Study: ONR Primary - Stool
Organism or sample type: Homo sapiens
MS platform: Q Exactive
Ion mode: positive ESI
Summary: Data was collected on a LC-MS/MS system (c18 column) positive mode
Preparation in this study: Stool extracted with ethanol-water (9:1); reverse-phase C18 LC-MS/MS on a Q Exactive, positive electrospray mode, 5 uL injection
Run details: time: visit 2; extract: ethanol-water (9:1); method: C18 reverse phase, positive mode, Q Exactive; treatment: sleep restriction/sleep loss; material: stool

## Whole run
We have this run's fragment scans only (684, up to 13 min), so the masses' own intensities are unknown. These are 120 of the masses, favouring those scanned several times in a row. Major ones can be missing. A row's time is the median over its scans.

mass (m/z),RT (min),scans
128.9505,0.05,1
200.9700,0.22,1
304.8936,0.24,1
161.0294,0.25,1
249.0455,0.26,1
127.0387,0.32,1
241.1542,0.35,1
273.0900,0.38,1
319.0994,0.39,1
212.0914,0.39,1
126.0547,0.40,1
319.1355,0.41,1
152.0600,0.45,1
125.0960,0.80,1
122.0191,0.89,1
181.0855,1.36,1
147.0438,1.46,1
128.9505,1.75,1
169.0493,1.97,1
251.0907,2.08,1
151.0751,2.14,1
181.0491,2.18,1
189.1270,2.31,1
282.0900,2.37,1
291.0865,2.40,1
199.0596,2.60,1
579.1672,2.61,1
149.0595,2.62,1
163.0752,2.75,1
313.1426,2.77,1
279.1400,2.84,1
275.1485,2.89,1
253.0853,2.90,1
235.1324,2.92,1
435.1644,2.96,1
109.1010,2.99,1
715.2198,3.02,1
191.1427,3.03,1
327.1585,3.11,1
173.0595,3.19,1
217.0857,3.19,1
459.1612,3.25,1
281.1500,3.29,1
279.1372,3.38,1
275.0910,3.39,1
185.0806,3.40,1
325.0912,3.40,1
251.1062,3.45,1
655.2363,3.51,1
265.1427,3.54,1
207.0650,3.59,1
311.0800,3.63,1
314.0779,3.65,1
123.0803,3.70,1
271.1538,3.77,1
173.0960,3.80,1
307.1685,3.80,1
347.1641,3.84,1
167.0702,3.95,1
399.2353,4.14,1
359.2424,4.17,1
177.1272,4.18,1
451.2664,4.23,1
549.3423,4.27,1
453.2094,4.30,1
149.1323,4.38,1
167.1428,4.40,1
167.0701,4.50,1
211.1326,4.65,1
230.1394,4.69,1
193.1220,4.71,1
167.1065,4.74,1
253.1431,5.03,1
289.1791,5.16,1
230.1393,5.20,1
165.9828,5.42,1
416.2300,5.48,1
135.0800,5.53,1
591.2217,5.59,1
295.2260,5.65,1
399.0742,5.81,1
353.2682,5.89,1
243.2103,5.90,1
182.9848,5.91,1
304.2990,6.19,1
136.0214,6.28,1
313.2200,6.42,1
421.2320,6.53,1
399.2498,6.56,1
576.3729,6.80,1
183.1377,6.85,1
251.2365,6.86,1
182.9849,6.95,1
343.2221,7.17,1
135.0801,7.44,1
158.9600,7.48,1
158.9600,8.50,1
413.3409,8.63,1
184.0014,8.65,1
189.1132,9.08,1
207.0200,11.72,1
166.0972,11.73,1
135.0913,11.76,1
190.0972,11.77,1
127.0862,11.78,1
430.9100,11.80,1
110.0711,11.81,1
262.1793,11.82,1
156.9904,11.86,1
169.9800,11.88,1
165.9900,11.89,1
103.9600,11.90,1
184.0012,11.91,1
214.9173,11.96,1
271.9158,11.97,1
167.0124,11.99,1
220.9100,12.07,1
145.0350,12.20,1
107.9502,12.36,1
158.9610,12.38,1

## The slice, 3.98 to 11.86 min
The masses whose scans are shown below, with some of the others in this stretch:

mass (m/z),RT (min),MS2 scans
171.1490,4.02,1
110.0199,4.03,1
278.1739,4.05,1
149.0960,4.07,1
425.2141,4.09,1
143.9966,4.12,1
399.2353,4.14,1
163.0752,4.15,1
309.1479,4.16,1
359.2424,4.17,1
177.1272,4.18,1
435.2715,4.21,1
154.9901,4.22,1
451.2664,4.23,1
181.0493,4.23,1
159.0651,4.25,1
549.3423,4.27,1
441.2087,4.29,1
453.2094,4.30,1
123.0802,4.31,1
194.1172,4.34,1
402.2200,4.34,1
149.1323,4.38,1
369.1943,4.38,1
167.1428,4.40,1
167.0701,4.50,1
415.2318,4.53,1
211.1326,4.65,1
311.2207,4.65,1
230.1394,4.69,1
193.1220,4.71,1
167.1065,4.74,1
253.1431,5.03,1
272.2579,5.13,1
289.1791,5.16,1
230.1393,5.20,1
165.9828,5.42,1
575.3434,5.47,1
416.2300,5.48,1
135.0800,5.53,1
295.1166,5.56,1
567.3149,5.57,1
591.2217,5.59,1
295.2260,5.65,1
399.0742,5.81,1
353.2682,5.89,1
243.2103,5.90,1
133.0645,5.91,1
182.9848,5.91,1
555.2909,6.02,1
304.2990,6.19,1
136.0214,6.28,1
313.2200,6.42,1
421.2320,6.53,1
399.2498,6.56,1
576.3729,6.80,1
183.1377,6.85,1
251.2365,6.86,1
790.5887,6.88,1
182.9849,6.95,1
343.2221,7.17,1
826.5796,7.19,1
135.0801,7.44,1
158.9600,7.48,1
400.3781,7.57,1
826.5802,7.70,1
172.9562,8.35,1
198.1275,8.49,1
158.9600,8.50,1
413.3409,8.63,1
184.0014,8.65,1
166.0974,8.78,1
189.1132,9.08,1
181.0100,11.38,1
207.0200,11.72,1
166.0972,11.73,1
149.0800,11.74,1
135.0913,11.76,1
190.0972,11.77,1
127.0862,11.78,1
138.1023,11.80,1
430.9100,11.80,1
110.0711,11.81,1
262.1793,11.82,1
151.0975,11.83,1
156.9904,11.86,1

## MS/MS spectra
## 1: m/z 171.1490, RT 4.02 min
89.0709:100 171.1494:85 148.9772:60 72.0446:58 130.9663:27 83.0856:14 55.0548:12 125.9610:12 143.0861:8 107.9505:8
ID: [M+H]+ of C9H18N2O; best candidate, uncertain: 3-Cyclohexyl-1,1-dimethylurea, CN(C)C(=O)NC1CCCCC1. Estimated probability 0.58.
Peaks: m/z 171.1494 C9H19N2O+ precursor; m/z 89.0709 C3H9N2O+; m/z 83.0856 C6H11+; m/z 72.0446 C3H6NO+; m/z 55.0548 C4H7+
Chance of each structure for C9H18N2O [M+H]+: 3-Cyclohexyl-1,1-dimethylurea, CN(C)C(=O)NC1CCCCC1 0.58; something else 0.42

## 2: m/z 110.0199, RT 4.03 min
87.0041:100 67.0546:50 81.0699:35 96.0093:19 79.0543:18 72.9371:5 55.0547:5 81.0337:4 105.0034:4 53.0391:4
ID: Not annotated.

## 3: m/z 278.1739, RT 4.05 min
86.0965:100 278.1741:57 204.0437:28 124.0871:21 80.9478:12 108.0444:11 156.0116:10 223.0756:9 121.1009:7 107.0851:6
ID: Likely formula C16H23NO3 ([M+H]+, ion C16H24NO3+). A better scan would help confirm this. Estimated probability 0.86.
Peaks: m/z 278.1741 C16H24NO3+ precursor; m/z 121.1009 C9H13+; m/z 108.0444 C6H6NO+; m/z 107.0851 C8H11+; m/z 86.0965 C5H12N+
Chance of each structure for C16H23NO3 [M+H]+: O=C(CCCCc1ccc(O)c(O)c1)N1CCCCC1 0.39; something else 0.61

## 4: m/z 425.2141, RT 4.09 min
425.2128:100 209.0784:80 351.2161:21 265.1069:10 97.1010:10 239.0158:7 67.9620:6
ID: Likely formula C20H34O8 ([M+Na]+, ion C20H34NaO8+). Estimated probability 0.71.
Peaks: m/z 425.2128 C20H34NaO8+ precursor; m/z 351.2161 C20H31O5+; m/z 239.0158 C8H8NaO7+; m/z 209.0784 C9H14NaO4+; m/z 97.1010 C7H13+

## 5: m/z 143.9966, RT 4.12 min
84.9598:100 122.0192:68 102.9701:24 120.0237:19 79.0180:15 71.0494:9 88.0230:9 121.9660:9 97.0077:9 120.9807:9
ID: Reads as inorganic or metal-containing ion. A better scan would help confirm this. Estimated probability 0.78.

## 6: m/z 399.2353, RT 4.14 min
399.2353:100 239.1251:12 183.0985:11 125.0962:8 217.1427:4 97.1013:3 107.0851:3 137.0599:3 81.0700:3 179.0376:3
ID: Ion formula probably C19H36NaO7+.
Peaks: m/z 399.2353 C19H36NaO7+ precursor; m/z 239.1251 C11H20NaO4+; m/z 217.1427 C11H21O4+; m/z 183.0985 C8H16NaO3+; m/z 137.0599 C8H9O2+; m/z 125.0962 C8H13O+; m/z 107.0851 C8H11+; m/z 97.1013 C7H13+; m/z 81.0700 C6H9+

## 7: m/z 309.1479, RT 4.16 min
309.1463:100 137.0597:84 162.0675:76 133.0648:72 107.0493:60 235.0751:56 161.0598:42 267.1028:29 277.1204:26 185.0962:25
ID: Candidate ion formulas, none certain: C20H21O3+ 0.88. Assuming C20H21O3+: fragments: 235.0751 C16H11O2+, 185.0962 C13H13O+, 161.0598 C10H9O2+, 137.0597 C8H9O2+, 133.0648 C9H9O+, 107.0493 C7H7O+.

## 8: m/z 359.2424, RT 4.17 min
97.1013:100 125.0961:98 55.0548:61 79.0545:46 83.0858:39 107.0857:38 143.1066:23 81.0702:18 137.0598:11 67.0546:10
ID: Level 4: C19H34O6 | [M+H]+.
Peaks: m/z 143.1066 C8H15O2+; m/z 137.0598 C8H9O2+; m/z 125.0961 C8H13O+; m/z 107.0857 C8H11+; m/z 97.1013 C7H13+; m/z 83.0858 C6H11+; m/z 81.0702 C6H9+; m/z 79.0545 C6H7+; m/z 67.0546 C5H7+; m/z 55.0548 C4H7+

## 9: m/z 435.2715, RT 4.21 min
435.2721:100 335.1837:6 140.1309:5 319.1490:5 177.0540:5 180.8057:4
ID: Ion formula probably C25H39O6+. A better scan would help confirm this.

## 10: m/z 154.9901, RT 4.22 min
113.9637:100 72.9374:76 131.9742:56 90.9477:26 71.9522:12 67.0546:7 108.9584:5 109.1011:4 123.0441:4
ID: Reads as inorganic or metal-containing ion. Estimated probability 0.80.

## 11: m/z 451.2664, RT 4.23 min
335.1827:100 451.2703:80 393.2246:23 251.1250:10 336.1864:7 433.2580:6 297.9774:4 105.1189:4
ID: Candidate ion formulas, none certain: C23H40NaO7+ 0.61. Top candidate: [M+Na]+ of C23H40O7. Assuming C23H40NaO7+: assigned product ions: 393.2246 C20H34NaO6+, 335.1827 C17H28NaO5+, 251.1250 C12H20NaO4+.

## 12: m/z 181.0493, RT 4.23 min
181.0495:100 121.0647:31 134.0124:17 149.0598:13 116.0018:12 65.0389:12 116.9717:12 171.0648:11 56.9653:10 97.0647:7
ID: [M+H-H2O]+ of C9H10O5; best candidate, uncertain: Syringic acid, COc1cc(C(=O)O)cc(OC)c1O.

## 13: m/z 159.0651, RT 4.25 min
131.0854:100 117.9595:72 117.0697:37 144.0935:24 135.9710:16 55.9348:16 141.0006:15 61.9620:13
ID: Unassigned.

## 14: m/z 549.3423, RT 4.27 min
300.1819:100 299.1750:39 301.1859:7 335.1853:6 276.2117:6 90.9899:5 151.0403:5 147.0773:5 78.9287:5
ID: Ion formula probably C32H45N4O4+. A better scan would help confirm this. Estimated probability 0.89.
Peaks: m/z 335.1853 C20H23N4O+; m/z 300.1819 C18H24N2O2+•; m/z 299.1750 C18H23N2O2+; m/z 147.0773 C5H11N2O3+

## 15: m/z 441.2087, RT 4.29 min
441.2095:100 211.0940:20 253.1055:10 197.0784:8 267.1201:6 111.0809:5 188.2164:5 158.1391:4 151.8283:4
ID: Ion formula probably C20H34NaO9+.
Peaks: m/z 441.2095 C20H34NaO9+ precursor; m/z 267.1201 C12H20NaO5+; m/z 211.0940 C9H16NaO4+; m/z 197.0784 C8H14NaO4+; m/z 111.0809 C7H11O+

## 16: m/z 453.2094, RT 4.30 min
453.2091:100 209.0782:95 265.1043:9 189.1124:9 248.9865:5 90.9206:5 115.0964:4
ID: Likely formula C21H34O9 ([M+Na]+, ion C21H34NaO9+). Estimated probability 0.74.
Peaks: m/z 453.2091 C21H34NaO9+ precursor; m/z 265.1043 C12H18NaO5+; m/z 209.0782 C9H14NaO4+; m/z 189.1124 C9H17O4+

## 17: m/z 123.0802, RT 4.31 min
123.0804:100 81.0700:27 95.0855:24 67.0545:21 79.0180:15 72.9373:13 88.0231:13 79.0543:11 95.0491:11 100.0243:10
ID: Likely formula C8H10O ([M+H]+, ion C8H11O+). Estimated probability 0.84.
Peaks: m/z 123.0804 C8H11O+ precursor; m/z 95.0855 C7H11+; m/z 95.0491 C6H7O+; m/z 81.0700 C6H9+; m/z 79.0543 C6H7+; m/z 79.0180 C5H3O+; m/z 67.0545 C5H7+

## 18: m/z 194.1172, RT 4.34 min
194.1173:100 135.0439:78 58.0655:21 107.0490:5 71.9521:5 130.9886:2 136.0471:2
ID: Likely formula C11H16NO2 ([M]+, ion C11H16NO2+). Estimated probability 0.87.
Peaks: m/z 194.1173 C11H16NO2+ precursor; m/z 135.0439 C8H7O2+; m/z 107.0490 C7H7O+; m/z 58.0655 C3H8N+
Chance of each structure for C11H16NO2 [M]+: (4-carboxyphenyl)methyl-trimethylazanium, C[N+](C)(C)Cc1ccc(C(=O)O)cc1 0.53; (3-carboxyphenyl)methyl-trimethylazanium, C[N+](C)(C)Cc1cccc(C(=O)O)c1 0.06; something else 0.41

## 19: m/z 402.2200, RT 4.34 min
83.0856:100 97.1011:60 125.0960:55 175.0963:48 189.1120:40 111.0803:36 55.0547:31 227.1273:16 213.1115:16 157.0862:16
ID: Fragments with one fitting formula: 157.0862 C8H13O3+, 125.0960 C8H13O+, 111.0803 C7H11O+, 97.1011 C7H13+, 83.0856 C6H11+, 55.0547 C4H7+.

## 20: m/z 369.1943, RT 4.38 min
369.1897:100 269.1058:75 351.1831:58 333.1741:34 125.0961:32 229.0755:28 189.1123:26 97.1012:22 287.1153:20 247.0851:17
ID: Neutral losses: H2O to 351.1831, 2 H2O to 333.1741. Fragments with one fitting formula: 125.0961 C8H13O+, 97.1012 C7H13+.

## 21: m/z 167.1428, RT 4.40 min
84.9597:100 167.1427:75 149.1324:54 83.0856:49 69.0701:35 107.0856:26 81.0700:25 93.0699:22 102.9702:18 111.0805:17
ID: The ion is C11H19O+. Estimated probability 1.00.
Peaks: m/z 167.1427 C11H19O+ precursor; m/z 149.1324 C11H17+; m/z 111.0805 C7H11O+; m/z 107.0856 C8H11+; m/z 93.0699 C7H9+; m/z 83.0856 C6H11+; m/z 81.0700 C6H9+; m/z 69.0701 C5H9+

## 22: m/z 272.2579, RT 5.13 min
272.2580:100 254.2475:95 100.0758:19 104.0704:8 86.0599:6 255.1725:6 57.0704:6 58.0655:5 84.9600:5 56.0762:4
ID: Likely formula C16H33NO2 ([M+H]+, ion C16H34NO2+). Estimated probability 0.79.
Peaks: m/z 272.2580 C16H34NO2+ precursor; m/z 254.2475 C16H32NO+; m/z 104.0704 C4H10NO2+; m/z 100.0758 C5H10NO+; m/z 86.0599 C4H8NO+; m/z 58.0655 C3H8N+; m/z 57.0704 C4H9+
Chance of each structure for C16H33NO2 [M+H]+: CCCCCCCCCCCCN1CCOC(O)C1 (in silico) 0.11; something else 0.89

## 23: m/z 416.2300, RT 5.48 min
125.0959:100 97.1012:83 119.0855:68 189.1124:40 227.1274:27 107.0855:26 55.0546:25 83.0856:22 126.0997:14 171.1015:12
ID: Candidate ion formulas, none certain: C24H31N3NaO2+ 0.09. Fragments with one fitting formula: 171.1015 C9H15O3+, 125.0959 C8H13O+, 119.0855 C9H11+, 107.0855 C8H11+, 97.1012 C7H13+, 83.0856 C6H11+, 55.0546 C4H7+.

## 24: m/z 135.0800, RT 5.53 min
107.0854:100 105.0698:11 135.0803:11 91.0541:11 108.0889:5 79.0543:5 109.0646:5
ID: Likely formula C9H10O ([M+H]+, ion C9H11O+). Estimated probability 0.88.
Peaks: m/z 135.0803 C9H11O+ precursor; m/z 109.0646 C7H9O+; m/z 107.0854 C8H11+; m/z 105.0698 C8H9+; m/z 91.0541 C7H7+; m/z 79.0543 C6H7+
Chance of each structure for C9H10O [M+H]+: 3,4-Dimethylbenzaldehyde, Cc1ccc(C=O)cc1C 0.15; 2,4-Dimethylbenzaldehyde, Cc1ccc(C=O)c(C)c1 0.07; 3,5-Dimethylbenzaldehyde, Cc1cc(C)cc(C=O)c1 0.04; something else 0.74

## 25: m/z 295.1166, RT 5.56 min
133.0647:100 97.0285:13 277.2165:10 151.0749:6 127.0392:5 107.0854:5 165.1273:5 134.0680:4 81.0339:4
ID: The ion is C15H19O6+. Estimated probability 1.00.
Peaks: m/z 165.1273 C11H17O+; m/z 151.0749 C9H11O2+; m/z 133.0647 C9H9O+; m/z 127.0392 C6H7O3+; m/z 107.0854 C8H11+; m/z 97.0285 C5H5O2+

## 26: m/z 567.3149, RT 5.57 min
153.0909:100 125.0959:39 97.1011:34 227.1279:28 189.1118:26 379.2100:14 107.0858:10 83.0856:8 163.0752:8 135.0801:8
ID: Ion formula probably C30H47O10+. Another ion of the same compound would help confirm this. Estimated probability 0.86.
Peaks: m/z 379.2100 C21H31O6+; m/z 227.1279 C12H19O4+; m/z 189.1118 C9H17O4+; m/z 163.0752 C10H11O2+; m/z 153.0909 C9H13O2+; m/z 135.0801 C9H11O+; m/z 125.0959 C8H13O+; m/z 107.0858 C8H11+; m/z 97.1011 C7H13+; m/z 83.0856 C6H11+

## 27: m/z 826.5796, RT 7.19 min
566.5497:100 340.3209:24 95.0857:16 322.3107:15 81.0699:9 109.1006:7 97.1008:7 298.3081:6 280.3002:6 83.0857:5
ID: Likely formula C42H84NO12P ([M+H]+, ion C42H85NO12P+). Estimated probability 0.96.
Peaks: m/z 566.5497 C36H72NO3+; m/z 340.3209 C21H42NO2+; m/z 322.3107 C21H40NO+; m/z 280.3002 C19H38N+; m/z 109.1006 C8H13+; m/z 97.1008 C7H13+; m/z 95.0857 C7H11+; m/z 83.0857 C6H11+; m/z 81.0699 C6H9+

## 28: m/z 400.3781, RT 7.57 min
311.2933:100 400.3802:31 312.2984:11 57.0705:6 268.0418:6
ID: The ion is C24H50NO3+. Estimated probability 0.98.
Peaks: m/z 400.3802 C24H50NO3+ precursor; m/z 311.2933 C20H39O2+; m/z 57.0705 C4H9+
Chance of each structure for C24H50NO3 [M]+: 2-hydroxyethyl-dimethyl-(2-octadecanoyloxyethyl)azanium, CCCCCCCCCCCCCCCCCC(=O)OCC[N+](C)(C)CCO 0.42; something else 0.58

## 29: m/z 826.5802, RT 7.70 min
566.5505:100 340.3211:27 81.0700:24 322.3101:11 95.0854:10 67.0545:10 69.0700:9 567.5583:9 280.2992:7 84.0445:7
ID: Likely formula C42H84NO12P ([M+H]+, ion C42H85NO12P+). Estimated probability 0.95.
Peaks: m/z 566.5505 C36H72NO3+; m/z 340.3211 C21H42NO2+; m/z 322.3101 C21H40NO+; m/z 280.2992 C19H38N+; m/z 95.0854 C7H11+; m/z 84.0445 C4H6NO+; m/z 81.0700 C6H9+; m/z 69.0700 C5H9+; m/z 67.0545 C5H7+

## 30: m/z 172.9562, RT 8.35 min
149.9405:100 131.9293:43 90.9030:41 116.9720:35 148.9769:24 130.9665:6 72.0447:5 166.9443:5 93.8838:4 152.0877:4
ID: Reads as inorganic or metal-containing ion. Estimated probability 0.80.

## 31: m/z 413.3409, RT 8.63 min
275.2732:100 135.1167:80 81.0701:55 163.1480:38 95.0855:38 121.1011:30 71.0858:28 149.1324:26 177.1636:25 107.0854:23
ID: The ion is C28H45O2+. Estimated probability 0.96.
Peaks: m/z 275.2732 C20H35+; m/z 177.1636 C13H21+; m/z 163.1480 C12H19+; m/z 149.1324 C11H17+; m/z 135.1167 C10H15+; m/z 121.1011 C9H13+; m/z 107.0854 C8H11+; m/z 95.0855 C7H11+; m/z 81.0701 C6H9+; m/z 71.0858 C5H11+

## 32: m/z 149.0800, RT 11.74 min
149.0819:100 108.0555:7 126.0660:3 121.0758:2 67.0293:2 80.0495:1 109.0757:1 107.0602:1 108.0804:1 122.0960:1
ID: The ion is C7H9N4+. Estimated probability 0.92.
Peaks: m/z 149.0819 C7H9N4+ precursor; m/z 109.0757 C6H9N2+; m/z 108.0555 C5H6N3+; m/z 107.0602 C6H7N2+; m/z 80.0495 C5H6N+; m/z 67.0293 C3H3N2+

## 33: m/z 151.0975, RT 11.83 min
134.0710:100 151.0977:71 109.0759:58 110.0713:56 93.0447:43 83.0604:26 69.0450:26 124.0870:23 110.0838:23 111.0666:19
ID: The ion is C7H11N4+. Estimated probability 0.99.
Peaks: m/z 151.0977 C7H11N4+ precursor; m/z 134.0710 C7H8N3+; m/z 124.0870 C6H10N3+; m/z 111.0666 C4H7N4+; m/z 110.0713 C5H8N3+; m/z 109.0759 C6H9N2+; m/z 93.0447 C5H5N2+; m/z 83.0604 C4H7N2+; m/z 69.0450 C3H5N2+

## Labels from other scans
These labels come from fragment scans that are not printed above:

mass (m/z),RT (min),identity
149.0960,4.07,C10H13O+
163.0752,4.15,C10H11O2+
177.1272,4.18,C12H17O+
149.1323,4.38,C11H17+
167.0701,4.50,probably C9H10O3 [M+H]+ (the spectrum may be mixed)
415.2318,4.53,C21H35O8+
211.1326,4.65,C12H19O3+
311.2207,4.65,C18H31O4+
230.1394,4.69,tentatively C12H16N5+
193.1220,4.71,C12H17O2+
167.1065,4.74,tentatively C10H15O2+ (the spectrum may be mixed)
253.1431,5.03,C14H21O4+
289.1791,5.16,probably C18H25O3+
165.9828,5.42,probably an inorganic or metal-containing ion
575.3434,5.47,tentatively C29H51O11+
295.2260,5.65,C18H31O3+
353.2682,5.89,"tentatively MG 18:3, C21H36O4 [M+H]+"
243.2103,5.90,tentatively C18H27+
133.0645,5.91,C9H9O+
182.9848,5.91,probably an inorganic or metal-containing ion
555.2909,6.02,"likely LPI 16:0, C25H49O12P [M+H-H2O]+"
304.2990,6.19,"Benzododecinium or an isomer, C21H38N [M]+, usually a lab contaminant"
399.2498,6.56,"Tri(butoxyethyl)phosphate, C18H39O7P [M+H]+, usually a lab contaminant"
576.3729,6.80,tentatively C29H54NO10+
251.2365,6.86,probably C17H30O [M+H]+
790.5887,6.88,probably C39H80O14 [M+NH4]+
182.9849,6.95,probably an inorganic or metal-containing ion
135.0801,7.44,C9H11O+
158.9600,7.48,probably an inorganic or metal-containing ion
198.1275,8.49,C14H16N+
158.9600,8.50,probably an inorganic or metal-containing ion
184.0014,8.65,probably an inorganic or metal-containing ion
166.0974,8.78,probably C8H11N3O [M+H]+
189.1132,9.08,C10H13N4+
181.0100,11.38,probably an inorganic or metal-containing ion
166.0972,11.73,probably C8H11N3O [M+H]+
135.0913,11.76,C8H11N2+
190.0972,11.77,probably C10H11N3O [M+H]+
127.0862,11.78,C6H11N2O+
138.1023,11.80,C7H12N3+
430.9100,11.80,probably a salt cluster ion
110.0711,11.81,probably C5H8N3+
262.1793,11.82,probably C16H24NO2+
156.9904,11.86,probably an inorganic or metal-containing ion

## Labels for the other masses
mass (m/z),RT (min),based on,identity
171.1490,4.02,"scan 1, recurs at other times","tentatively 3-Cyclohexyl-1,1-dimethylurea, C9H18N2O [M+H]+ (perhaps background, or a peak's tail)"
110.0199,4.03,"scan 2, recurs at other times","unknown (perhaps background, or a peak's tail)"
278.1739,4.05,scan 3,probably C16H23NO3 [M+H]+
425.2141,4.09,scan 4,probably C20H34O8 [M+Na]+
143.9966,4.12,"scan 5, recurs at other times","probably an inorganic or metal-containing ion (perhaps background, or a peak's tail)"
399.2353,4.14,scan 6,tentatively C19H36NaO7+
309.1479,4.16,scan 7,unknown
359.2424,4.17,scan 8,probably C19H34O6 [M+H]+
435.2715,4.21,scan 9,tentatively C25H39O6+
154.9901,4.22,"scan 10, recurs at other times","probably an inorganic or metal-containing ion (perhaps background, or a peak's tail)"
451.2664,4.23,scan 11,unknown
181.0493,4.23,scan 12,"tentatively Syringic acid, C9H10O5 [M+H-H2O]+"
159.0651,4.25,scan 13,unknown
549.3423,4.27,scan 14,tentatively C32H45N4O4+
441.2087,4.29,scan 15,tentatively C20H34NaO9+
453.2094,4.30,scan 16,probably C21H34O9 [M+Na]+
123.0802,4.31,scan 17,probably C8H10O [M+H]+
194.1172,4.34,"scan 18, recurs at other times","probably C11H16NO2 [M]+ (perhaps background, or a peak's tail)"
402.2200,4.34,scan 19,unknown
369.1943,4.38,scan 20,unknown
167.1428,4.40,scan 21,C11H19O+
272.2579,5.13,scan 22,probably C16H33NO2 [M+H]+
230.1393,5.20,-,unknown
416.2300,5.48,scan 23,unknown
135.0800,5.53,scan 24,probably C9H10O [M+H]+
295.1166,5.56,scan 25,C15H19O6+
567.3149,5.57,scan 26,tentatively C30H47O10+
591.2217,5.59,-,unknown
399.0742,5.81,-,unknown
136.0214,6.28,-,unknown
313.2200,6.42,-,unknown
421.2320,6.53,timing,"probably [M+Na]+ of the molecule that gives 399.2498 (Tri(butoxyethyl)phosphate), usually a lab contaminant"
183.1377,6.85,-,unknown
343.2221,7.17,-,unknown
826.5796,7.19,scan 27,probably C42H84NO12P [M+H]+
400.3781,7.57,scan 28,C24H50NO3+
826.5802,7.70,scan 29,probably C42H84NO12P [M+H]+
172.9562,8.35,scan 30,probably an inorganic or metal-containing ion
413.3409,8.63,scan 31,C28H45O2+
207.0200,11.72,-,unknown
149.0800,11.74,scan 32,C7H9N4+
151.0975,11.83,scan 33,C7H11N4+

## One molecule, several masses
- At 6.56 min, 2 masses probably come from one molecule, Tri(butoxyethyl)phosphate (C18H39O7P), usually a lab contaminant: 399.2498 [M+H]+ and 421.2320 [M+Na]+.